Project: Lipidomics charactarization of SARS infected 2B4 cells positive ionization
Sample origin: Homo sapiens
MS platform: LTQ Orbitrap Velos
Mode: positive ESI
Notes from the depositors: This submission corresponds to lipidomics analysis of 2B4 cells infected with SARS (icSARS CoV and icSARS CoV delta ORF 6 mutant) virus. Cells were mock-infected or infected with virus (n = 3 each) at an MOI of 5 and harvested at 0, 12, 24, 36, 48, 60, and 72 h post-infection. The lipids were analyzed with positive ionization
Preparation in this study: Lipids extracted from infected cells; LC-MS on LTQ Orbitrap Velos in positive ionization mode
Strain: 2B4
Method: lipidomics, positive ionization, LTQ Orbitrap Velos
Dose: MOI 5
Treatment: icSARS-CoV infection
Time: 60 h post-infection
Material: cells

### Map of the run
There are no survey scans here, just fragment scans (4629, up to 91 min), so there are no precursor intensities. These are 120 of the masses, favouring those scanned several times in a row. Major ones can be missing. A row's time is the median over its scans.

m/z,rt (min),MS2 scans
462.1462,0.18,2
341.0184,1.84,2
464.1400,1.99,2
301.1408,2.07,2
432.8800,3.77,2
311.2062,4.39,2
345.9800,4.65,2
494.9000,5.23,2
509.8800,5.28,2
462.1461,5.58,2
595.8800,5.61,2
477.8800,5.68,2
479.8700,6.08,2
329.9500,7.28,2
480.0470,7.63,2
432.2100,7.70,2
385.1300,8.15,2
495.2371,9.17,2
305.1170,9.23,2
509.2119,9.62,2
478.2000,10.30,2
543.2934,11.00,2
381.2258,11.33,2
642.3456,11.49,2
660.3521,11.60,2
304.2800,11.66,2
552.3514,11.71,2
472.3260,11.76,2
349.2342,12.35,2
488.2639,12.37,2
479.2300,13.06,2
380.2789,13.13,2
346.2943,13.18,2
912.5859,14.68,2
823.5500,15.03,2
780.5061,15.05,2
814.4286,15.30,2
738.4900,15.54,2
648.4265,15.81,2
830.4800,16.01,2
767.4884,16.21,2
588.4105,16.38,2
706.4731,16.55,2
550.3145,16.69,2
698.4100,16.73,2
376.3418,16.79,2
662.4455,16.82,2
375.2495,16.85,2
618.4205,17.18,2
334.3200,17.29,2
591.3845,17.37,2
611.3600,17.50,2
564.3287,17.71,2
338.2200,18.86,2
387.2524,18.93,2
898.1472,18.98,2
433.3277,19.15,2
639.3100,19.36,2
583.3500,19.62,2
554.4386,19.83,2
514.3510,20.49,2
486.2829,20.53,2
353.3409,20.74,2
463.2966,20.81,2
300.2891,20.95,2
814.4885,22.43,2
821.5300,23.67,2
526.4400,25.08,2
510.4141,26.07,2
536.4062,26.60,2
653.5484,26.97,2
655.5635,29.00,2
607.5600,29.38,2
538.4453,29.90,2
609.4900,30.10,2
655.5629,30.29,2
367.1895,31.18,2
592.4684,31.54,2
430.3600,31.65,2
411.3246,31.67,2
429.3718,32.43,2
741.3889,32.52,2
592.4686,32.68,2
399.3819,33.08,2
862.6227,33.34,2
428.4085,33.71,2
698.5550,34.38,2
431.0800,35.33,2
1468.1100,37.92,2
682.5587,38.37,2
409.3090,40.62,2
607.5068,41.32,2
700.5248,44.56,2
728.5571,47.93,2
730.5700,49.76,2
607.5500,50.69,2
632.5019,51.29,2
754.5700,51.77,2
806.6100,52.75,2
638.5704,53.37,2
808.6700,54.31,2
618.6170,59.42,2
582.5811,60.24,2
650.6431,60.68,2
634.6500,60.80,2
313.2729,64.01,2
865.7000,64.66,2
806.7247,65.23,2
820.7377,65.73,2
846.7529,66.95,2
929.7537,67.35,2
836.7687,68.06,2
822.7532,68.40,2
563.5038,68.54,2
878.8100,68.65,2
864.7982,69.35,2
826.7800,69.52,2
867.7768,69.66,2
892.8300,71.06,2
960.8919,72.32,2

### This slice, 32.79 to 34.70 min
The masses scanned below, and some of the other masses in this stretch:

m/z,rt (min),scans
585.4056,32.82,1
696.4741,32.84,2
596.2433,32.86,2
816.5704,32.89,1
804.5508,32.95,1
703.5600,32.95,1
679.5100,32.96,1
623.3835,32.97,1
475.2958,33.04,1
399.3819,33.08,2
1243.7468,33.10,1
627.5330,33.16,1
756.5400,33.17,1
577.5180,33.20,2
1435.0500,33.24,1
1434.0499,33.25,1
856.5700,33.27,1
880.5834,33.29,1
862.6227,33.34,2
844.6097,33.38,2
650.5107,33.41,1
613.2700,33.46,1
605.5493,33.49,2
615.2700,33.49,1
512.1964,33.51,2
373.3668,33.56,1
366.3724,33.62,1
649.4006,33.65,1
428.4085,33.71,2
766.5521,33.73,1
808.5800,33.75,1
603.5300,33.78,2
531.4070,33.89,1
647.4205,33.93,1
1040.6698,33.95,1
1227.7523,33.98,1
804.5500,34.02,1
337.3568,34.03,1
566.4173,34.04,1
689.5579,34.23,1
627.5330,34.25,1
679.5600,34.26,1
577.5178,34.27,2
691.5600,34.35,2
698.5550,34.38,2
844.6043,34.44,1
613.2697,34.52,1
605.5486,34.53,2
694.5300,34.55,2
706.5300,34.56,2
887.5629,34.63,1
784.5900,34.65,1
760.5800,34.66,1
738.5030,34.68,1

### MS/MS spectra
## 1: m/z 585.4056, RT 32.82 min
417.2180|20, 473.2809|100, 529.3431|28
Ion formula probably C36H58O4P+. Confidence 0.60.
Assigned peaks:
- m/z 417.2180 C24H34O4P+
- m/z 473.2809 C28H42O4P+
- m/z 529.3431 C32H50O4P+ (loss of C4H8)

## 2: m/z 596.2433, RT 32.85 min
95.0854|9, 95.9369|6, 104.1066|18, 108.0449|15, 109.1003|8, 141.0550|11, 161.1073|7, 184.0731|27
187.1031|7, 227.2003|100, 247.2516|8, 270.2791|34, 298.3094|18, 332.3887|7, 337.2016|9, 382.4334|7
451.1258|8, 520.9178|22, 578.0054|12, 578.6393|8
By mass alone: 161.1073 C10H13N2+, 141.0550 C7H9O3+, 108.0449 C6H6NO+, 104.1066 C5H14NO+, 95.0854 C7H11+. Often a marker: 104.1066 (choline); isomers are possible. No confident formula. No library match.

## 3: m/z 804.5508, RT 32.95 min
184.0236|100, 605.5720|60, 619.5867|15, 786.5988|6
Ion formula probably C46H79NO8P+. A better scan would help confirm this. Confidence 0.69.
Assigned peaks:
- m/z 184.0236 C7H6NO5+

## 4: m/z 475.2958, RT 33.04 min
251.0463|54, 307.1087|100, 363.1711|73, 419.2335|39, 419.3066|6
C28H44O4P+; most likely C28H43O4P as [M+H]+. No structure assigned. Confidence 0.99.
Possible structures for C28H43O4P [M+H]+ (probability):
- bis(2,4-ditert-butylphenyl) hydrogen phosphate, CC(C)(C)c1ccc(OP(=O)(O)Oc2ccc(C(C)(C)C)cc2C(C)(C)C)c(C(C)(C)C)c1 (0.36)
- other (0.64)
Assigned peaks:
- m/z 251.0463 C12H12O4P+
- m/z 307.1087 C16H20O4P+
- m/z 363.1711 C20H28O4P+
- m/z 419.2335 C24H36O4P+ (loss of C4H8)

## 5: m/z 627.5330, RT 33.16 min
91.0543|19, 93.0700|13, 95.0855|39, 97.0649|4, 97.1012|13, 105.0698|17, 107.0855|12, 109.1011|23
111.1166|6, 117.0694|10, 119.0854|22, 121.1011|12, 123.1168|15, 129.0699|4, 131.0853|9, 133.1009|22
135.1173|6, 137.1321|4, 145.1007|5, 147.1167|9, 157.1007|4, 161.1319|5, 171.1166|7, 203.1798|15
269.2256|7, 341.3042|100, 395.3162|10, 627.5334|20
C41H71O4+; most likely C41H72O5 as [M+H-H2O]+. No structure assigned. Confidence 0.95.
Assigned peaks:
- m/z 91.0543 C7H7+
- m/z 93.0700 C7H9+
- m/z 95.0855 C7H11+
- m/z 97.0649 C6H9O+
- m/z 97.1012 C7H13+
- m/z 105.0698 C8H9+
- m/z 107.0855 C8H11+
- m/z 109.1011 C8H13+
- m/z 111.1166 C8H15+
- m/z 117.0694 C9H9+
- m/z 119.0854 C9H11+
- m/z 121.1011 C9H13+
- m/z 123.1168 C9H15+
- m/z 129.0699 C10H9+
- m/z 131.0853 C10H11+
- m/z 133.1009 C10H13+
- m/z 135.1173 C10H15+
- m/z 137.1321 C10H17+
- m/z 145.1007 C11H13+
- m/z 147.1167 C11H15+
- m/z 157.1007 C12H13+
- m/z 161.1319 C12H17+
- m/z 171.1166 C13H15+
- m/z 203.1798 C15H23+
- m/z 269.2256 C20H29+
- m/z 341.3042 C21H41O3+
- m/z 395.3162 C24H43O4+
- m/z 627.5334 C41H71O4+ (precursor)

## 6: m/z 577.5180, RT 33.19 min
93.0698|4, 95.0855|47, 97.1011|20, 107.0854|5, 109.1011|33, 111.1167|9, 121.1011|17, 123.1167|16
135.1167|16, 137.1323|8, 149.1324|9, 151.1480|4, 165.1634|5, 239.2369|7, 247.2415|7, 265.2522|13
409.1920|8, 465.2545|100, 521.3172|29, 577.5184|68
Ion formula probably C37H69O4+. Confidence 0.80.
Assigned peaks:
- m/z 95.0855 C7H11+
- m/z 97.1011 C7H13+
- m/z 107.0854 C8H11+
- m/z 109.1011 C8H13+
- m/z 111.1167 C8H15+
- m/z 121.1011 C9H13+
- m/z 123.1167 C9H15+
- m/z 135.1167 C10H15+
- m/z 137.1323 C10H17+
- m/z 149.1324 C11H17+
- m/z 151.1480 C11H19+
- m/z 165.1634 C12H21+
- m/z 239.2369 C16H31O+
- m/z 247.2415 C18H31+
- m/z 265.2522 C18H33O+
- m/z 577.5184 C37H69O4+ (precursor)

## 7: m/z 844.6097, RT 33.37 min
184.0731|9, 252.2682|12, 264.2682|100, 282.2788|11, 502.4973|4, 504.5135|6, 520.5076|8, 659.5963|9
Ion formula probably C46H86NO12+. Another ion of the same compound would help confirm this. Confidence 0.52.
Assigned peaks:
- m/z 252.2682 C17H34N+
- m/z 264.2682 C18H34N+
- m/z 282.2788 C18H36NO+
- m/z 504.5135 C34H66NO+
- m/z 520.5076 C34H66NO2+
- m/z 659.5963 C43H79O4+

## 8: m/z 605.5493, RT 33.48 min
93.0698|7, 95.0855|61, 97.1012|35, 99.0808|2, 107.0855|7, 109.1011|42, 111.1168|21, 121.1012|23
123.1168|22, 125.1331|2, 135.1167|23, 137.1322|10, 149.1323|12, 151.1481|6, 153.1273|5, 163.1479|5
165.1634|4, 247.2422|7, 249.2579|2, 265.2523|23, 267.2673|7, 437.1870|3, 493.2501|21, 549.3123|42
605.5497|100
Ion formula probably C39H73O4+. Confidence 0.59.
Assigned peaks:
- m/z 93.0698 C7H9+
- m/z 95.0855 C7H11+
- m/z 97.1012 C7H13+
- m/z 107.0855 C8H11+
- m/z 109.1011 C8H13+
- m/z 111.1168 C8H15+
- m/z 121.1012 C9H13+
- m/z 123.1168 C9H15+
- m/z 135.1167 C10H15+
- m/z 137.1322 C10H17+
- m/z 149.1323 C11H17+
- m/z 151.1481 C11H19+
- m/z 153.1273 C10H17O+
- m/z 163.1479 C12H19+
- m/z 165.1634 C12H21+
- m/z 247.2422 C18H31+
- m/z 265.2523 C18H33O+
- m/z 267.2673 C18H35O+
- m/z 605.5497 C39H73O4+ (precursor)

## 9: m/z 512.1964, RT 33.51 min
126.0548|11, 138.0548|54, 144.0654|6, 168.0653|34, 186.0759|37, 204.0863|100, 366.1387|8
[M+H-H2O]+ of C20H35NO15; a weak lead is globo-H, CC(=O)NC1C(O)OC(CO)C(O)C1OC1OC(CO)C(O)C(O)C1OC1OC(C)C(O)C(O)C1O or something close to it. Confidence 0.52.
Possible structures for C20H35NO15 [M+H-H2O]+ (probability):
- globo-H, CC(=O)NC1C(O)OC(CO)C(O)C1OC1OC(CO)C(O)C(O)C1OC1OC(C)C(O)C(O)C1O (0.27)
- Glycan Le-X Trisaccharide, CC(=O)NC1C(O)OC(CO)C(OC2OC(CO)C(O)C(O)C2O)C1OC1OC(C)C(O)C(O)C1O (0.08)
- Glycan Le-A Trisaccharide, CC(=O)NC1C(O)OC(CO)C(OC2OC(C)C(O)C(O)C2O)C1OC1OC(CO)C(O)C(O)C1O (0.06)
- other (0.59)
Assigned peaks:
- m/z 126.0548 C6H8NO2+
- m/z 138.0548 C7H8NO2+
- m/z 144.0654 C6H10NO3+
- m/z 168.0653 C8H10NO3+
- m/z 186.0759 C8H12NO4+
- m/z 204.0863 C8H14NO5+
- m/z 366.1387 C14H24NO10+

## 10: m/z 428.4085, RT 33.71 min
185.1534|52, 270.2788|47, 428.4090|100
Ion formula C26H54NO3+; adduct and structure open. Confidence 0.91.
Assigned peaks:
- m/z 185.1534 C11H21O2+
- m/z 270.2788 C17H36NO+
- m/z 428.4090 C26H54NO3+ (precursor)

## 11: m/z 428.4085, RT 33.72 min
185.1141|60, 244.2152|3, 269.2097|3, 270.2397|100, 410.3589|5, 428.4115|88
Ion formula probably C26H54NO3+. A better scan would help confirm this. Much of the strong signal is not assigned to this ion.

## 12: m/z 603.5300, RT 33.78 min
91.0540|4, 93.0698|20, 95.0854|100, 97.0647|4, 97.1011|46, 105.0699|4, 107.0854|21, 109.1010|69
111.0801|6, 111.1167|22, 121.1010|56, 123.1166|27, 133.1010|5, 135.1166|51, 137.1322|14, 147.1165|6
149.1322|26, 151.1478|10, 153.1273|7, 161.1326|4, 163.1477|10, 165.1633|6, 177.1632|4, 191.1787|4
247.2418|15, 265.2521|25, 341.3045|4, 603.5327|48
C39H71O4+; most likely C39H72O5 as [M+H-H2O]+. No structure assigned. Confidence 0.96.
Assigned peaks:
- m/z 93.0698 C7H9+
- m/z 95.0854 C7H11+
- m/z 97.0647 C6H9O+
- m/z 97.1011 C7H13+
- m/z 105.0699 C8H9+
- m/z 107.0854 C8H11+
- m/z 109.1010 C8H13+
- m/z 111.0801 C7H11O+
- m/z 111.1167 C8H15+
- m/z 121.1010 C9H13+
- m/z 123.1166 C9H15+
- m/z 133.1010 C10H13+
- m/z 135.1166 C10H15+
- m/z 137.1322 C10H17+
- m/z 147.1165 C11H15+
- m/z 149.1322 C11H17+
- m/z 151.1478 C11H19+
- m/z 153.1273 C10H17O+
- m/z 163.1477 C12H19+
- m/z 165.1633 C12H21+
- m/z 177.1632 C13H21+
- m/z 247.2418 C18H31+
- m/z 265.2521 C18H33O+
- m/z 341.3045 C21H41O3+
- m/z 603.5327 C39H71O4+ (precursor)

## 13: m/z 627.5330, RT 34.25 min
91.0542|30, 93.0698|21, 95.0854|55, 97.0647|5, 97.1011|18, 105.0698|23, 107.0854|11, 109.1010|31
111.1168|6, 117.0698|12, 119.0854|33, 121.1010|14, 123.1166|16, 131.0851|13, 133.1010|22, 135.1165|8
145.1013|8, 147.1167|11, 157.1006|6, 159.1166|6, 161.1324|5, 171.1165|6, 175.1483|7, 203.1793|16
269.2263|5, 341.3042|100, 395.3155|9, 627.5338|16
C41H71O4+; most likely C41H72O5 as [M+H-H2O]+. No structure assigned. Confidence 0.95.
Assigned peaks:
- m/z 91.0542 C7H7+
- m/z 93.0698 C7H9+
- m/z 95.0854 C7H11+
- m/z 97.0647 C6H9O+
- m/z 97.1011 C7H13+
- m/z 105.0698 C8H9+
- m/z 107.0854 C8H11+
- m/z 109.1010 C8H13+
- m/z 111.1168 C8H15+
- m/z 117.0698 C9H9+
- m/z 119.0854 C9H11+
- m/z 121.1010 C9H13+
- m/z 123.1166 C9H15+
- m/z 131.0851 C10H11+
- m/z 133.1010 C10H13+
- m/z 135.1165 C10H15+
- m/z 145.1013 C11H13+
- m/z 147.1167 C11H15+
- m/z 157.1006 C12H13+
- m/z 159.1166 C12H15+
- m/z 161.1324 C12H17+
- m/z 171.1165 C13H15+
- m/z 175.1483 C13H19+
- m/z 203.1793 C15H23+
- m/z 269.2263 C20H29+
- m/z 341.3042 C21H41O3+
- m/z 395.3155 C24H43O4+
- m/z 627.5338 C41H71O4+ (precursor)

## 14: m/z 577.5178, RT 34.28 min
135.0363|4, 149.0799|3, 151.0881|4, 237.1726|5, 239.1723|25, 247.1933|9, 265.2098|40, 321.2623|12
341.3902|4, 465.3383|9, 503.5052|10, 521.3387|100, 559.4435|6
Ion formula C37H69O4+; adduct and structure open. A better scan would help confirm this. Much of the strong signal is not assigned to this ion.

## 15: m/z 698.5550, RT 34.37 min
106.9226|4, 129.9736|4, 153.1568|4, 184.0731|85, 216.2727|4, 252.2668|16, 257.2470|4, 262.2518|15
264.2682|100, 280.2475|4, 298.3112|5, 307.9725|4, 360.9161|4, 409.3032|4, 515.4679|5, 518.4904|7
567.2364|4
[M+H]+ of HexCer 18:1;O2/16:1, C40H75NO8 (rule-based lipid annotation).
Assigned peaks:
- m/z 262.2518 C18H32N+
- m/z 264.2682 C18H34N+
- m/z 298.3112 C19H40NO+
- m/z 515.4679 C31H63O5+
- m/z 518.4904 C34H64NO2+

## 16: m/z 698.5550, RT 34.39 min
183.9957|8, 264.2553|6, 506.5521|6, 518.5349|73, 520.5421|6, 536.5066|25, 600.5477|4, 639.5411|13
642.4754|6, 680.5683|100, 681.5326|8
Ion formula C40H76NO8+; adduct and structure open. A better scan would help confirm this.

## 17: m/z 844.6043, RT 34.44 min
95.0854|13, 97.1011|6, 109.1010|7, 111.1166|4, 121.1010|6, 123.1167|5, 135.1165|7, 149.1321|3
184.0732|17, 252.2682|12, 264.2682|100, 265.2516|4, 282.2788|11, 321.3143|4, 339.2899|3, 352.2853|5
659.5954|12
By mass alone: 135.1165 C10H15+, 121.1010 C9H13+, 109.1010 C8H13+, 97.1011 C7H13+, 95.0854 C7H11+. No confident formula. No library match.

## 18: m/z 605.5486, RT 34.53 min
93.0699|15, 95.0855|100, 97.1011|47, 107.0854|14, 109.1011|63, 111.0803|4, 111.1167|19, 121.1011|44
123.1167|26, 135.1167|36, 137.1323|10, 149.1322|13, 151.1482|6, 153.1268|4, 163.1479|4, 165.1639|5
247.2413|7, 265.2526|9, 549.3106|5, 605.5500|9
C39H73O4+; most likely C39H74O5 as [M+H-H2O]+. No structure assigned. Confidence 0.94.
Assigned peaks:
- m/z 93.0699 C7H9+
- m/z 95.0855 C7H11+
- m/z 97.1011 C7H13+
- m/z 107.0854 C8H11+
- m/z 109.1011 C8H13+
- m/z 111.0803 C7H11O+
- m/z 111.1167 C8H15+
- m/z 121.1011 C9H13+
- m/z 123.1167 C9H15+
- m/z 135.1167 C10H15+
- m/z 137.1323 C10H17+
- m/z 149.1322 C11H17+
- m/z 151.1482 C11H19+
- m/z 153.1268 C10H17O+
- m/z 165.1639 C12H21+
- m/z 247.2413 C18H31+
- m/z 265.2526 C18H33O+
- m/z 605.5500 C39H73O4+ (precursor)

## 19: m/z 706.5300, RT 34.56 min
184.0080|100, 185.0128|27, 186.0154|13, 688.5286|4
Candidate ion formulas, none certain: C38H78NO6P2+ 0.09. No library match.

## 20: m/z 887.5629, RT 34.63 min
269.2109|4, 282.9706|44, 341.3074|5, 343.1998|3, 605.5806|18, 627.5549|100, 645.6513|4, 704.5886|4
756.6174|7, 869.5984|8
C47H84O13P+; most likely C47H83O13P as [M+H]+. No structure assigned. A better scan would help confirm this. Confidence 0.77.
Assigned peaks:
- m/z 627.5549 C38H75O6+

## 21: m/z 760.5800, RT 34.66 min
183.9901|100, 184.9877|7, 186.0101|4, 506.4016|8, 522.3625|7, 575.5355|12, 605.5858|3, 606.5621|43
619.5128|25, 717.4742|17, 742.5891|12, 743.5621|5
Ion formula probably C42H83NO8P+. A better scan would help confirm this. Much of the strong signal is not assigned to this ion.

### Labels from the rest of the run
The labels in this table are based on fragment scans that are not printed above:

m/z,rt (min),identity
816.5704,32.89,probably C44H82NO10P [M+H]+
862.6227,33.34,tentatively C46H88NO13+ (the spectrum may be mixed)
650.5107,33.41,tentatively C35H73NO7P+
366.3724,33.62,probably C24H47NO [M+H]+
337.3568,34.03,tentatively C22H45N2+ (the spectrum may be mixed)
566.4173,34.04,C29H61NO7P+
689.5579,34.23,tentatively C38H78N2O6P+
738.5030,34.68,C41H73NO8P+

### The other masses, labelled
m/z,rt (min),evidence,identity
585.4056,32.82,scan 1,tentatively C36H58O4P+
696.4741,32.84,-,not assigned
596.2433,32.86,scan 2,not assigned
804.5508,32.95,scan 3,tentatively C46H79NO8P+
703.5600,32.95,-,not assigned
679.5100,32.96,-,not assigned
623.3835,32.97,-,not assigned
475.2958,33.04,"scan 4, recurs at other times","probably C28H43O4P [M+H]+ (perhaps background, or a peak's tail)"
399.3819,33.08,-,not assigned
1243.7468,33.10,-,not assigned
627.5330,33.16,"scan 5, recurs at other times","probably C41H72O5 [M+H-H2O]+ (perhaps background, or a peak's tail)"
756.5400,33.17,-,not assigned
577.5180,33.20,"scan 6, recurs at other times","tentatively C37H69O4+ (perhaps background, or a peak's tail)"
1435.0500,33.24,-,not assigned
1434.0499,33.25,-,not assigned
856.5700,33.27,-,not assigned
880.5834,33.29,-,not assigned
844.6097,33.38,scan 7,tentatively C46H86NO12+
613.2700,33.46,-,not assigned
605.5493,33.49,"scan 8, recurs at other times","tentatively C39H73O4+ (perhaps background, or a peak's tail)"
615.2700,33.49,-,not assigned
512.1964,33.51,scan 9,"tentatively globo-H or an isomer, C20H35NO15 [M+H-H2O]+"
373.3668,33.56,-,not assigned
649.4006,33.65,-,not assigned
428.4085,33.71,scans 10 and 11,C26H54NO3+
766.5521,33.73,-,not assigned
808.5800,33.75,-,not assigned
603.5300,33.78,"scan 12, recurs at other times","probably C39H72O5 [M+H-H2O]+ (perhaps background, or a peak's tail)"
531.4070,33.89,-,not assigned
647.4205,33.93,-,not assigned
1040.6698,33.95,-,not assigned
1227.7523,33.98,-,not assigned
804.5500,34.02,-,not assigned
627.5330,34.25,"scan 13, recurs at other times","probably C41H72O5 [M+H-H2O]+ (perhaps background, or a peak's tail)"
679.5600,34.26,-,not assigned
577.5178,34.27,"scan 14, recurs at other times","probably C37H69O4+ (the spectrum may be mixed) (perhaps background, or a peak's tail)"
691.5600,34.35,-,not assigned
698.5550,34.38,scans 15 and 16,"HexCer 18:1;O2/16:1, C40H75NO8 [M+H]+"
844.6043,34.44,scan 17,not assigned
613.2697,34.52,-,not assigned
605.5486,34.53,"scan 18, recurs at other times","probably C39H74O5 [M+H-H2O]+ (perhaps background, or a peak's tail)"
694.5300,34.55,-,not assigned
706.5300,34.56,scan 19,not assigned
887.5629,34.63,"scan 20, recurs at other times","probably C47H83O13P [M+H]+ (perhaps background, or a peak's tail)"
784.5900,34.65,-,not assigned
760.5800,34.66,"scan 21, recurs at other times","tentatively C42H83NO8P+ (the spectrum may be mixed) (perhaps background, or a peak's tail)"